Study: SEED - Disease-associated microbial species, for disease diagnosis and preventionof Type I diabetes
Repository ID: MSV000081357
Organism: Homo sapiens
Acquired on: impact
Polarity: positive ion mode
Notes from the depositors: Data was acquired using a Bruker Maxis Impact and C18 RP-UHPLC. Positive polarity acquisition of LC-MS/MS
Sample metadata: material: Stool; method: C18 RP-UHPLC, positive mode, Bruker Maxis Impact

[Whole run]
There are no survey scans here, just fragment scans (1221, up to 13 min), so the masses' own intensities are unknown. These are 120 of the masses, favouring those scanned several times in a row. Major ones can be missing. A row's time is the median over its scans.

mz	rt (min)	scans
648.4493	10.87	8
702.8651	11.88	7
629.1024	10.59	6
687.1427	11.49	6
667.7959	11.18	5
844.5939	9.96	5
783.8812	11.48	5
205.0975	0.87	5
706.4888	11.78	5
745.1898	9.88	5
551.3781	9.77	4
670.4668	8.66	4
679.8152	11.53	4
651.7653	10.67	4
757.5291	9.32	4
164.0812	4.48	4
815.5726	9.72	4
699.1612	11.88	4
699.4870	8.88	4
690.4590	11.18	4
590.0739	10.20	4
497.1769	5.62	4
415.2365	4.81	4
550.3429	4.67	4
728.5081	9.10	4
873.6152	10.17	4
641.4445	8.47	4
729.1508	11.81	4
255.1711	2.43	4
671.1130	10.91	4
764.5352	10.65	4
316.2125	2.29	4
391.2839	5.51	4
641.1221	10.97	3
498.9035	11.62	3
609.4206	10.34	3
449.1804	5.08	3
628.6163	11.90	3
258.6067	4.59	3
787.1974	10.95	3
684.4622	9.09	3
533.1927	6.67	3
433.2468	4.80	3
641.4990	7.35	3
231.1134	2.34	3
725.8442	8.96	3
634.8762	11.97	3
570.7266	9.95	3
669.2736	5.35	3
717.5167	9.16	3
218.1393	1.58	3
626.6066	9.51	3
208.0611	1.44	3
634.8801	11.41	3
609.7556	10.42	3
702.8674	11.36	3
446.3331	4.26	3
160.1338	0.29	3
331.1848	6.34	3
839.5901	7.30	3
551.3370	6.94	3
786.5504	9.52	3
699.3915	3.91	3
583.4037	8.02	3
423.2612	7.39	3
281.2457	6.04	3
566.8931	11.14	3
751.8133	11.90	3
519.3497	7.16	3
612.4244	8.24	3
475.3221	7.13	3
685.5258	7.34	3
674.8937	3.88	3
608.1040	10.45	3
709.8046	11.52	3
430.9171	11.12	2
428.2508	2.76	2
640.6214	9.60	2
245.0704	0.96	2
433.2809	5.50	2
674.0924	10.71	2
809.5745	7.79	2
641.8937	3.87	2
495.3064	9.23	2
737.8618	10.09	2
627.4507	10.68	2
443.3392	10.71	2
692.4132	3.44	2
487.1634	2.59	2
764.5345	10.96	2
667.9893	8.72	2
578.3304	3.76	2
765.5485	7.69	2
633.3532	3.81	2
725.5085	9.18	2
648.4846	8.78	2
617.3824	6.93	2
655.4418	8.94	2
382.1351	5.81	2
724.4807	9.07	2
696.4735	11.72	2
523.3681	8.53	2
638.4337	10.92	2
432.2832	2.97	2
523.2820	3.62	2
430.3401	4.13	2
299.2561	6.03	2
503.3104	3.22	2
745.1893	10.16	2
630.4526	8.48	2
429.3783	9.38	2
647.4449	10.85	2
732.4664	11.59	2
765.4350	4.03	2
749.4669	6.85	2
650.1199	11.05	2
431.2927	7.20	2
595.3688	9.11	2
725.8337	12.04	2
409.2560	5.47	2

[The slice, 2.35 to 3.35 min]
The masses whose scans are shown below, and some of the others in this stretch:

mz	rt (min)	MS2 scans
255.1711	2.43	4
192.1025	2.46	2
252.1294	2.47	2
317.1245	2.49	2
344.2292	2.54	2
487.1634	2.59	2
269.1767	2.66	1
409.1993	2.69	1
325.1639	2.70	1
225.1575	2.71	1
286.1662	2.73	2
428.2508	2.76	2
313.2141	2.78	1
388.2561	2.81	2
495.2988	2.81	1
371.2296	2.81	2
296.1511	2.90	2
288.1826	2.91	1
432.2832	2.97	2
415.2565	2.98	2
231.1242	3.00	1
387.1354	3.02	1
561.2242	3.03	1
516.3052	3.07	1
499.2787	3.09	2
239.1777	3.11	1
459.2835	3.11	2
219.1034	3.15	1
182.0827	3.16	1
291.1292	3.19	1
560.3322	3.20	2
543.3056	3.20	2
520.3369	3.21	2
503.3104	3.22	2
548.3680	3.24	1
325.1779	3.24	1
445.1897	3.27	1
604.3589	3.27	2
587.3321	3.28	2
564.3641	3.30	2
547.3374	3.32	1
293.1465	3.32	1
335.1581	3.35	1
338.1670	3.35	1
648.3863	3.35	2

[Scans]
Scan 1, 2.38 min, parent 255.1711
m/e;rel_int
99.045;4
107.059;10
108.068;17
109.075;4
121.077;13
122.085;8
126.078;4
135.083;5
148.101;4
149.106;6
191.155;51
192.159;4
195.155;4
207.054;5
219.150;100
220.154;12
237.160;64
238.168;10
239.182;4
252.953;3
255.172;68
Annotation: Composition C13H23N2O3+; not identified further.
Ranked candidates for C13H22N2O3 [M+H]+:
- O=C(O)CCCCCCCCC(O)c1cnc[nH]1 (in silico) 0.11
- not listed 0.89
Peaks:
- 107.059: C6H7N2+
- 121.077: C7H9N2+
- 149.106: C9H13N2+
- 191.155: C12H19N2+ (CH2O2 + H2O lost)
- 219.150: C13H19N2O+ (2 H2O lost)
- 237.160: C13H21N2O2+ (H2O lost)
- 255.172: C13H23N2O3+ (precursor)

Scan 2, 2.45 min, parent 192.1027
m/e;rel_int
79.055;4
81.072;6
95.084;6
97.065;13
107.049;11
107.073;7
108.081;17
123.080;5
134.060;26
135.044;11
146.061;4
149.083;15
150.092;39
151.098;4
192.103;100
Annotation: Composition C11H14NO2+; not identified further. Likely class: Pyridines and derivatives.
Peaks:
- 79.055: C6H7+
- 81.072: C6H9+
- 95.084: C7H11+ (C4H3NO2 lost)
- 97.065: C6H9O+ (C5H5NO lost)
- 107.049: C7H7O+ (C4H7NO lost)
- 108.081: C7H10N+ (C4H4O2 lost)
- 123.080: C8H11O+ (C3H3NO lost)
- 134.060: C8H8NO+ (C3H6O lost)
- 135.044: C8H7O2+ (C3H7N lost)
- 146.061: C9H8NO+ (C2H6O lost)
- 150.092: C9H12NO+ (C2H2O lost)
- 192.103: C11H14NO2+ (precursor)

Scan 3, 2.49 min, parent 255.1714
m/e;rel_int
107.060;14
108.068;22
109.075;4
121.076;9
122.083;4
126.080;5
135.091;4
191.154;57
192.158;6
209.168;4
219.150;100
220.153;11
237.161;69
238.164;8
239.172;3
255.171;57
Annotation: Composition C13H23N2O3+; not identified further.
Ranked candidates for C13H22N2O3 [M+H]+:
- O=C(O)CCCCCCCCC(O)c1cnc[nH]1 (in silico) 0.11
- not listed 0.89
Peaks:
- 107.060: C6H7N2+
- 109.075: C6H9N2+
- 121.076: C7H9N2+
- 191.154: C12H19N2+ (CH2O2 + H2O lost)
- 219.150: C13H19N2O+ (2 H2O lost)
- 237.161: C13H21N2O2+ (H2O lost)
- 255.171: C13H23N2O3+ (precursor)

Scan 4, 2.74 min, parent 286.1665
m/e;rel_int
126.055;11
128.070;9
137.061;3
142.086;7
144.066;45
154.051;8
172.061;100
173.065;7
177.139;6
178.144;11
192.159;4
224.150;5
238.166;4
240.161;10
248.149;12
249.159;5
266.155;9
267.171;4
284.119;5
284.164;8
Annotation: Likely formula C14H23NO5 ([M+H]+, ion C14H24NO5+). Likely class: Carboxylic acids and derivatives.
Peaks:
- 126.055: C6H8NO2+
- 128.070: C6H10NO2+
- 142.086: C7H12NO2+
- 144.066: C6H10NO3+
- 154.051: C7H8NO3+
- 172.061: C7H10NO4+
- 178.144: C8H20NO3+
- 240.161: C13H22NO3+ (CH2O2 lost)
- 248.149: C11H22NO5+ (C3H2 lost)

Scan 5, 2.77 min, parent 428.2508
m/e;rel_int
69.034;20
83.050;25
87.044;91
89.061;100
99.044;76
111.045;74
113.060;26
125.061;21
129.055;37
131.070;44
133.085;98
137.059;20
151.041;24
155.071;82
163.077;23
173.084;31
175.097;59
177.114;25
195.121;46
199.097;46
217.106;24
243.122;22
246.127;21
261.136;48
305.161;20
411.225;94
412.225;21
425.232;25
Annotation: Composition C18H38NO10+; not identified further.
Peaks:
- 69.034: C4H5O+
- 83.050: C5H7O+
- 87.044: C4H7O2+
- 89.061: C4H9O2+
- 99.044: C5H7O2+
- 111.045: C6H7O2+
- 113.060: C6H9O2+
- 125.061: C7H9O2+
- 129.055: C6H9O3+
- 131.070: C6H11O3+
- 133.085: C6H13O3+
- 137.059: C8H9O2+
- 151.041: C8H7O3+
- 155.071: C8H11O3+
- 163.077: C10H11O2+
- 175.097: C8H15O4+
- 177.114: C8H17O4+
- 195.121: C8H19O5+
- 199.097: C10H15O4+
- 217.106: C10H17O5+
- 411.225: C18H35O10+ (NH3 lost)

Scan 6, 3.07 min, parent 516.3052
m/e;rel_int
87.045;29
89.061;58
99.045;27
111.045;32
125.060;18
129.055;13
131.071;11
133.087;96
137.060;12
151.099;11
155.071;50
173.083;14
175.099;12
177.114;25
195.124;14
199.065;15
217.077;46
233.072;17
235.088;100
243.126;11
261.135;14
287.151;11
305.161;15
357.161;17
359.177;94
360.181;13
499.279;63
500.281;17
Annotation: Composition C22H46NO12+; not identified further.
Peaks:
- 87.045: C4H7O2+
- 89.061: C4H9O2+
- 99.045: C5H7O2+
- 111.045: C6H7O2+
- 125.060: C7H9O2+
- 129.055: C6H9O3+
- 131.071: C6H11O3+
- 133.087: C6H13O3+
- 137.060: C8H9O2+
- 151.099: C6H15O4+
- 155.071: C8H11O3+
- 173.083: C8H13O4+
- 177.114: C8H17O4+
- 195.124: C8H19O5+
- 261.135: C12H21O6+
- 499.279: C22H43O12+ (NH3 lost)

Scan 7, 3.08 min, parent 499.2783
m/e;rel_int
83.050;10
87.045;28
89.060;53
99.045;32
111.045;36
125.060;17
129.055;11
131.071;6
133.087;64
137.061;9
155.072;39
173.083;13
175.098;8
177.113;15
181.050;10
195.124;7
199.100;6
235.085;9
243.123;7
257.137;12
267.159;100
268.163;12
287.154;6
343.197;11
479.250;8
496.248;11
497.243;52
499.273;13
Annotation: Best ion formula, uncertain: C22H43O12+. Another ion of the same compound would help confirm this.
Peaks:
- 83.050: C5H7O+
- 87.045: C4H7O2+
- 89.060: C4H9O2+
- 99.045: C5H7O2+
- 111.045: C6H7O2+
- 125.060: C7H9O2+
- 129.055: C6H9O3+
- 131.071: C6H11O3+
- 133.087: C6H13O3+
- 137.061: C8H9O2+
- 155.072: C8H11O3+
- 173.083: C8H13O4+
- 175.098: C8H15O4+
- 177.113: C8H17O4+
- 181.050: C9H9O4+
- 195.124: C8H19O5+
- 243.123: C12H19O5+
- 257.137: C13H21O5+
- 267.159: C15H23O4+
- 343.197: C14H31O9+
- 499.273: C22H43O12+ (precursor)

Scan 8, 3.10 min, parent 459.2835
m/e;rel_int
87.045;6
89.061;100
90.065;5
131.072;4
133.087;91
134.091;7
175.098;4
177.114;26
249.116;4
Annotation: Likely decaethylene glycol, OCCOCCOCCOCCOCCOCCOCCOCCOCCOCCO (C20H42O11, [M+H]+). Likely class: Organooxygen compounds.
Ranked candidates for C20H42O11 [M+H]+:
- decaethylene glycol, OCCOCCOCCOCCOCCOCCOCCOCCOCCOCCO 0.86
- not listed 0.14
Peaks:
- 87.045: C4H7O2+
- 89.061: C4H9O2+ (*CCOCCO)
- 131.072: C6H11O3+
- 133.087: C6H13O3+ (*CCOCCOCCO)
- 177.114: C8H17O4+ (*CCOCCOCCOCCO)

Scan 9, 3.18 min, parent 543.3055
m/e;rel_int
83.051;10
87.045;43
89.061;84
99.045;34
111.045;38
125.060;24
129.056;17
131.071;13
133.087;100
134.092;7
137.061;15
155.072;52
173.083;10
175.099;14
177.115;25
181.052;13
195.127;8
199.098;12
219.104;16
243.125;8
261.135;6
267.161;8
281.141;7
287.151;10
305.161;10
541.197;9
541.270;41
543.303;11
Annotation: Best ion formula, uncertain: C24H47O13+. Another ion of the same compound would help confirm this.
Peaks:
- 83.051: C5H7O+
- 87.045: C4H7O2+
- 89.061: C4H9O2+
- 99.045: C5H7O2+
- 111.045: C6H7O2+
- 125.060: C7H9O2+
- 129.056: C6H9O3+
- 131.071: C6H11O3+
- 133.087: C6H13O3+
- 137.061: C8H9O2+
- 155.072: C8H11O3+
- 175.099: C8H15O4+
- 181.052: C9H9O4+
- 199.098: C10H15O4+
- 219.104: C13H15O3+
- 243.125: C12H19O5+
- 261.135: C12H21O6+
- 267.161: C15H23O4+
- 281.141: C15H21O5+
- 287.151: C14H23O6+
- 305.161: C14H25O7+
- 543.303: C24H47O13+ (precursor)

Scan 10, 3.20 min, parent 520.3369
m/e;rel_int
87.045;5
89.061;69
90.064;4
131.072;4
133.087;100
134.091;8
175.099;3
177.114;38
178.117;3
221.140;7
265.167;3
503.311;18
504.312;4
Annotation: Likely undecaethylene glycol, OCCOCCOCCOCCOCCOCCOCCOCCOCCOCCOCCO (C22H46O12, [M+NH4]+). Likely class: Organooxygen compounds.
Ranked candidates for C22H46O12 [M+NH4]+:
- undecaethylene glycol, OCCOCCOCCOCCOCCOCCOCCOCCOCCOCCOCCO 0.85
- not listed 0.15
Peaks:
- 87.045: C4H7O2+
- 89.061: C4H9O2+ (*CCOCCO)
- 133.087: C6H13O3+ (*CCOCCOCCO)
- 177.114: C8H17O4+ (*CCOCCOCCOCCO)
- 221.140: C10H21O5+ (*CCOCCOCCOCCOCCO)
- 503.311: C22H47O12+ (NH3 lost)

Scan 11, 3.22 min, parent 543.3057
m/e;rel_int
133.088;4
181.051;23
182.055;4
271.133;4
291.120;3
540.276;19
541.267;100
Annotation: Best ion formula, uncertain: C24H47O13+. Another ion of the same compound would help confirm this. Some main peaks are unassigned, so the spectrum may be mixed.

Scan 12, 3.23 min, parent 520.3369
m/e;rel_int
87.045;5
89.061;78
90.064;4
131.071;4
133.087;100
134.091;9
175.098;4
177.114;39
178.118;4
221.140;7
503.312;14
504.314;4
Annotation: Likely undecaethylene glycol, OCCOCCOCCOCCOCCOCCOCCOCCOCCOCCOCCO (C22H46O12, [M+NH4]+). Likely class: Organooxygen compounds.
Ranked candidates for C22H46O12 [M+NH4]+:
- undecaethylene glycol, OCCOCCOCCOCCOCCOCCOCCOCCOCCOCCOCCO 0.85
- not listed 0.15
Peaks:
- 87.045: C4H7O2+
- 89.061: C4H9O2+ (*CCOCCO)
- 133.087: C6H13O3+ (*CCOCCOCCO)
- 177.114: C8H17O4+ (*CCOCCOCCOCCO)
- 221.140: C10H21O5+ (*CCOCCOCCOCCOCCO)
- 503.312: C22H47O12+ (NH3 lost)

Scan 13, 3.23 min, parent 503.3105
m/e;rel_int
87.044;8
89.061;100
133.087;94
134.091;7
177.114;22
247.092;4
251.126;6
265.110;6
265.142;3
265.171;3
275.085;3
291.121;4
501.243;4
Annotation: Comes out with scan 10, and together they fit one molecule, C22H46O12, as [M+NH4]+ there and [M+H]+ here. C22H46O12, seen as [M+H]+; assigned to undecaethylene glycol, OCCOCCOCCOCCOCCOCCOCCOCCOCCOCCOCCO. Likely class: Organooxygen compounds.
Ranked candidates for C22H46O12 [M+H]+:
- undecaethylene glycol, OCCOCCOCCOCCOCCOCCOCCOCCOCCOCCOCCO 0.92
- not listed 0.08
Peaks:
- 87.044: C4H7O2+
- 89.061: C4H9O2+ (*CCOCCO)
- 133.087: C6H13O3+ (*CCOCCOCCO)
- 177.114: C8H17O4+ (*CCOCCOCCOCCO)
- 251.126: C14H19O4+
- 265.110: C14H17O5+

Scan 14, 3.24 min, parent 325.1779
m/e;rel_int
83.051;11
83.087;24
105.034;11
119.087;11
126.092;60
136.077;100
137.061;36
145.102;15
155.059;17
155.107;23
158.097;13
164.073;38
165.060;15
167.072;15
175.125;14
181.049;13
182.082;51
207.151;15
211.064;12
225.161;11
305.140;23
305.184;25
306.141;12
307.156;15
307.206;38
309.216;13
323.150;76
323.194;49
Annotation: Best ion formula, uncertain: C16H25N2O5+. This spectrum alone may not be enough to confirm it.
Peaks:
- 83.051: C5H7O+
- 83.087: C6H11+
- 105.034: C7H5O+
- 119.087: C9H11+
- 126.092: C7H12NO+
- 136.077: C8H10NO+
- 137.061: C8H9O2+
- 145.102: C11H13+
- 155.059: C10H7N2+
- 155.107: C9H15O2+
- 158.097: C11H12N+
- 164.073: C9H10NO2+
- 167.072: C9H11O3+
- 175.125: C11H15N2+
- 181.049: C9H9O4+
- 182.082: C9H12NO3+
- 207.151: C12H19N2O+
- 225.161: C12H21N2O2+

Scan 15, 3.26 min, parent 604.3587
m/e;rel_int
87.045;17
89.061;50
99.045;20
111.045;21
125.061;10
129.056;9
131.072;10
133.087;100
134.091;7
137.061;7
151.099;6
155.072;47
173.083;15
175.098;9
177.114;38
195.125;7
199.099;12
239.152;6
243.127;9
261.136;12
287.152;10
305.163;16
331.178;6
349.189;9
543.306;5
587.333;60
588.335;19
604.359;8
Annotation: Likely formula C26H50O14 ([M+NH4]+, ion C26H54NO14+). A better scan would help confirm this.
Peaks:
- 87.045: C4H7O2+
- 89.061: C4H9O2+
- 99.045: C5H7O2+
- 111.045: C6H7O2+
- 125.061: C7H9O2+
- 129.056: C6H9O3+
- 131.072: C6H11O3+
- 133.087: C6H13O3+
- 137.061: C8H9O2+
- 155.072: C8H11O3+
- 175.098: C8H15O4+
- 177.114: C8H17O4+
- 199.099: C10H15O4+
- 261.136: C12H21O6+
- 331.178: C16H27O7+
- 543.306: C24H47O13+ (C2H7NO lost)
- 587.333: C26H51O14+ (NH3 lost)
- 604.359: C26H54NO14+ (precursor)

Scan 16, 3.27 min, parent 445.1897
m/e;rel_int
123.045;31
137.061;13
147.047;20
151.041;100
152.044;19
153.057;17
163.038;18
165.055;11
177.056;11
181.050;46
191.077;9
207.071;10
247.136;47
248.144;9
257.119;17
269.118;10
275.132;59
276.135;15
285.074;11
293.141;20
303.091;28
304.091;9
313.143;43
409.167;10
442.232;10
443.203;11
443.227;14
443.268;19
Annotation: Best ion formula, uncertain: C24H29O8+. A better scan would help confirm this.
Peaks:
- 123.045: C7H7O2+
- 137.061: C8H9O2+
- 151.041: C8H7O3+
- 163.038: C9H7O3+
- 165.055: C9H9O3+
- 177.056: C10H9O3+
- 181.050: C9H9O4+
- 247.136: C15H19O3+
- 257.119: C16H17O3+
- 269.118: C17H17O3+
- 285.074: C16H13O5+
- 293.141: C16H21O5+
- 313.143: C19H21O4+
- 409.167: C24H25O6+ (2 H2O lost)

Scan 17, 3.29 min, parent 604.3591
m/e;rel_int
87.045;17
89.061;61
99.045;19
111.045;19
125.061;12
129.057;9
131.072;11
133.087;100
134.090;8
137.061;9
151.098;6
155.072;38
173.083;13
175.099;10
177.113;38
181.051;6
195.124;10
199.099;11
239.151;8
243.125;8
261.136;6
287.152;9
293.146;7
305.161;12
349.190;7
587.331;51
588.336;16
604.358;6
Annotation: Likely formula C26H50O14 ([M+NH4]+, ion C26H54NO14+). A better scan would help confirm this.
Peaks:
- 87.045: C4H7O2+
- 89.061: C4H9O2+
- 99.045: C5H7O2+
- 111.045: C6H7O2+
- 125.061: C7H9O2+
- 129.057: C6H9O3+
- 131.072: C6H11O3+
- 133.087: C6H13O3+
- 137.061: C8H9O2+
- 151.098: C6H15O4+
- 155.072: C8H11O3+
- 173.083: C8H13O4+
- 175.099: C8H15O4+
- 177.113: C8H17O4+
- 181.051: C9H9O4+
- 195.124: C8H19O5+
- 199.099: C10H15O4+
- 239.151: C10H23O6+
- 243.125: C12H19O5+
- 305.161: C14H25O7+
- 587.331: C26H51O14+ (NH3 lost)
- 604.358: C26H54NO14+ (precursor)

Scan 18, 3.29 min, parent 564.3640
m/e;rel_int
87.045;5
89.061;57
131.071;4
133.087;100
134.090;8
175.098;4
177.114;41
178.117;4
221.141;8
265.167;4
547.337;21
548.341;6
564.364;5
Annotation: [M+NH4]+ of C24H50O13; best candidate, uncertain: dodecaethylene glycol, OCCOCCOCCOCCOCCOCCOCCOCCOCCOCCOCCOCCO. A better scan would help confirm this.
Ranked candidates for C24H50O13 [M+NH4]+:
- dodecaethylene glycol, OCCOCCOCCOCCOCCOCCOCCOCCOCCOCCOCCOCCO 0.60
- COC(COCCOCCOCCOCCOCCOCCOCCOCCOCCOCCO)OC 0.06
- OCCOCCOCCOCCOCCOCCCCOCCOCCOCCOCCOCCOO 0.03
- not listed 0.31
Peaks:
- 87.045: C4H7O2+
- 89.061: C4H9O2+
- 131.071: C6H11O3+
- 133.087: C6H13O3+
- 175.098: C8H15O4+
- 177.114: C8H17O4+
- 547.337: C24H51O13+ (NH3 lost)
- 564.364: C24H54NO13+ (precursor)

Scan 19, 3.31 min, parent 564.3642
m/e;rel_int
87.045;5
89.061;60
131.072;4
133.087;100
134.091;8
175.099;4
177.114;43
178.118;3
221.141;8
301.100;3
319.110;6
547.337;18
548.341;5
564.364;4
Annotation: [M+NH4]+ of C24H50O13; best candidate, uncertain: dodecaethylene glycol, OCCOCCOCCOCCOCCOCCOCCOCCOCCOCCOCCOCCO. A better scan would help confirm this.
Ranked candidates for C24H50O13 [M+NH4]+:
- dodecaethylene glycol, OCCOCCOCCOCCOCCOCCOCCOCCOCCOCCOCCOCCO 0.62
- COC(COCCOCCOCCOCCOCCOCCOCCOCCOCCOCCO)OC 0.06
- OCCOCCOCCOCCOCCOCCCCOCCOCCOCCOCCOCCOO 0.03
- not listed 0.29
Peaks:
- 87.045: C4H7O2+
- 89.061: C4H9O2+
- 131.072: C6H11O3+
- 133.087: C6H13O3+
- 177.114: C8H17O4+
- 221.141: C10H21O5+
- 547.337: C24H51O13+ (NH3 lost)
- 564.364: C24H54NO13+ (precursor)

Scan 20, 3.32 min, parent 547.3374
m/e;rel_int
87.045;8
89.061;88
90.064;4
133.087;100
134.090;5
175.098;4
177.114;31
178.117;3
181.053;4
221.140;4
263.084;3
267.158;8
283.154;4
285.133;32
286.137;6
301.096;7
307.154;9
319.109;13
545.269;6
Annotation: Comes out with scan 18, and together they fit one molecule, C24H50O13, as [M+NH4]+ there and [M+H]+ here. Tentatively dodecaethylene glycol, OCCOCCOCCOCCOCCOCCOCCOCCOCCOCCOCCOCCO or a related isomer (C24H50O13, [M+H]+). A better scan would help confirm this.
Ranked candidates for C24H50O13 [M+H]+:
- dodecaethylene glycol, OCCOCCOCCOCCOCCOCCOCCOCCOCCOCCOCCOCCO 0.42
- not listed 0.58
Peaks:
- 87.045: C4H7O2+
- 89.061: C4H9O2+
- 133.087: C6H13O3+
- 177.114: C8H17O4+
- 267.158: C15H23O4+
- 285.133: C14H21O6+

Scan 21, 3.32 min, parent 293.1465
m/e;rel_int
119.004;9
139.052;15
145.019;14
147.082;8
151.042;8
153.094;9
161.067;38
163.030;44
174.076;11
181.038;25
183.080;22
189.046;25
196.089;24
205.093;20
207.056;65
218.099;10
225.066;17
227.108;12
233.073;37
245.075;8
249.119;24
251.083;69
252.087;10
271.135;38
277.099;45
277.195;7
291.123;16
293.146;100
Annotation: Best ion formula, uncertain: C13H22N2NaO4+. A better scan would help confirm this. Some main peaks are unassigned, so the spectrum may be mixed.

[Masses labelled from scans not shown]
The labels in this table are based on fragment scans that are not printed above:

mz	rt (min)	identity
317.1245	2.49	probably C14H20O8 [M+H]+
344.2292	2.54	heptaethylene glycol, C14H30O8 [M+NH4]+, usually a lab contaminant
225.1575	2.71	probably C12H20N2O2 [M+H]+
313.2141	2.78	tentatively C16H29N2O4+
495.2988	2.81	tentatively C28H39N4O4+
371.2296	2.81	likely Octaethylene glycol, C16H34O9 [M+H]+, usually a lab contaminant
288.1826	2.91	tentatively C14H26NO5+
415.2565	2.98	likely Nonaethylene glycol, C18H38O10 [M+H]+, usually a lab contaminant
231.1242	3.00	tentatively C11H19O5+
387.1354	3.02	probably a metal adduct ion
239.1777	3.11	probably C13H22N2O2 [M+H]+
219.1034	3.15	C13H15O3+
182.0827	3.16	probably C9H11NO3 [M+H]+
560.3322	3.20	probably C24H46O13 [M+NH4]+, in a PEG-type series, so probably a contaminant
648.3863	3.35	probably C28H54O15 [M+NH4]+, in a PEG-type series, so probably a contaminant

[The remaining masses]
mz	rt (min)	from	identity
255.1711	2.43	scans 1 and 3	C13H23N2O3+
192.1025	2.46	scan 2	C11H14NO2+
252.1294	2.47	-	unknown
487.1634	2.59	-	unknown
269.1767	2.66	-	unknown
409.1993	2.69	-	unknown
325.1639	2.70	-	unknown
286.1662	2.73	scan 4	probably C14H23NO5 [M+H]+
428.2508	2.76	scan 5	C18H38NO10+
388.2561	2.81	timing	probably [M+NH4]+ of the molecule that gives 371.2296 (likely Octaethylene glycol), usually a lab contaminant
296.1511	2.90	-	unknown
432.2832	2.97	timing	probably [M+NH4]+ of the molecule that gives 415.2565 (likely Nonaethylene glycol), usually a lab contaminant
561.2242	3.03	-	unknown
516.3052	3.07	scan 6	C22H46NO12+, in a PEG-type series, so probably a contaminant
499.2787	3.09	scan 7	tentatively C22H43O12+, in a PEG-type series, so probably a contaminant
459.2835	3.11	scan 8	likely decaethylene glycol, C20H42O11 [M+H]+, usually a lab contaminant
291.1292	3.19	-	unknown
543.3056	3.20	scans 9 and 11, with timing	probably [M+H]+ of the molecule that gives 560.3322 (C24H46O13), in a PEG-type series, so probably a contaminant
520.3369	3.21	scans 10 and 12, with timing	probably [M+NH4]+ of the molecule that gives 503.3104 (undecaethylene glycol), usually a lab contaminant
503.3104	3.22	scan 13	undecaethylene glycol, C22H46O12 [M+H]+, usually a lab contaminant
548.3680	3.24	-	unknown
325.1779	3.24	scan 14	tentatively C16H25N2O5+
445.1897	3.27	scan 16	tentatively C24H29O8+
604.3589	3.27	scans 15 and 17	probably C26H50O14 [M+NH4]+, in a PEG-type series, so probably a contaminant
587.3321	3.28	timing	probably [M+H]+ of the molecule that gives 604.3589 (C26H50O14), in a PEG-type series, so probably a contaminant
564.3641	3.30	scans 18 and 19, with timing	probably [M+NH4]+ of the molecule that gives 547.3374 (tentatively dodecaethylene glycol or an isomer), usually a lab contaminant
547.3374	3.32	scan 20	tentatively dodecaethylene glycol or an isomer, C24H50O13 [M+H]+, usually a lab contaminant
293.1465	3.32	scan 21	tentatively C13H22N2NaO4+ (the spectrum may be mixed)
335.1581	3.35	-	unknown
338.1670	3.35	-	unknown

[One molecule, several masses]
- At 2.81 min, 2 masses probably come from one molecule, likely Octaethylene glycol (C16H34O9), usually a lab contaminant: 371.2296 [M+H]+ and 388.2561 [M+NH4]+.
- At 2.98 min, 2 masses probably come from one molecule, likely Nonaethylene glycol (C18H38O10), usually a lab contaminant: 415.2565 [M+H]+ and 432.2832 [M+NH4]+.
- At 3.20 min, 2 masses probably come from one molecule, C24H46O13, in a PEG-type series, so probably a contaminant: 560.3322 [M+NH4]+ and 543.3056 [M+H]+.
- At 3.22 min, 2 masses probably come from one molecule, undecaethylene glycol (C22H46O12), usually a lab contaminant: 503.3104 [M+H]+ and 520.3369 [M+NH4]+.
- At 3.27 min, 2 masses probably come from one molecule, C26H50O14, in a PEG-type series, so probably a contaminant: 604.3589 [M+NH4]+ and 587.3321 [M+H]+.
- At 3.32 min, 2 masses probably come from one molecule, tentatively dodecaethylene glycol or an isomer (C24H50O13), usually a lab contaminant: 547.3374 [M+H]+ and 564.3641 [M+NH4]+.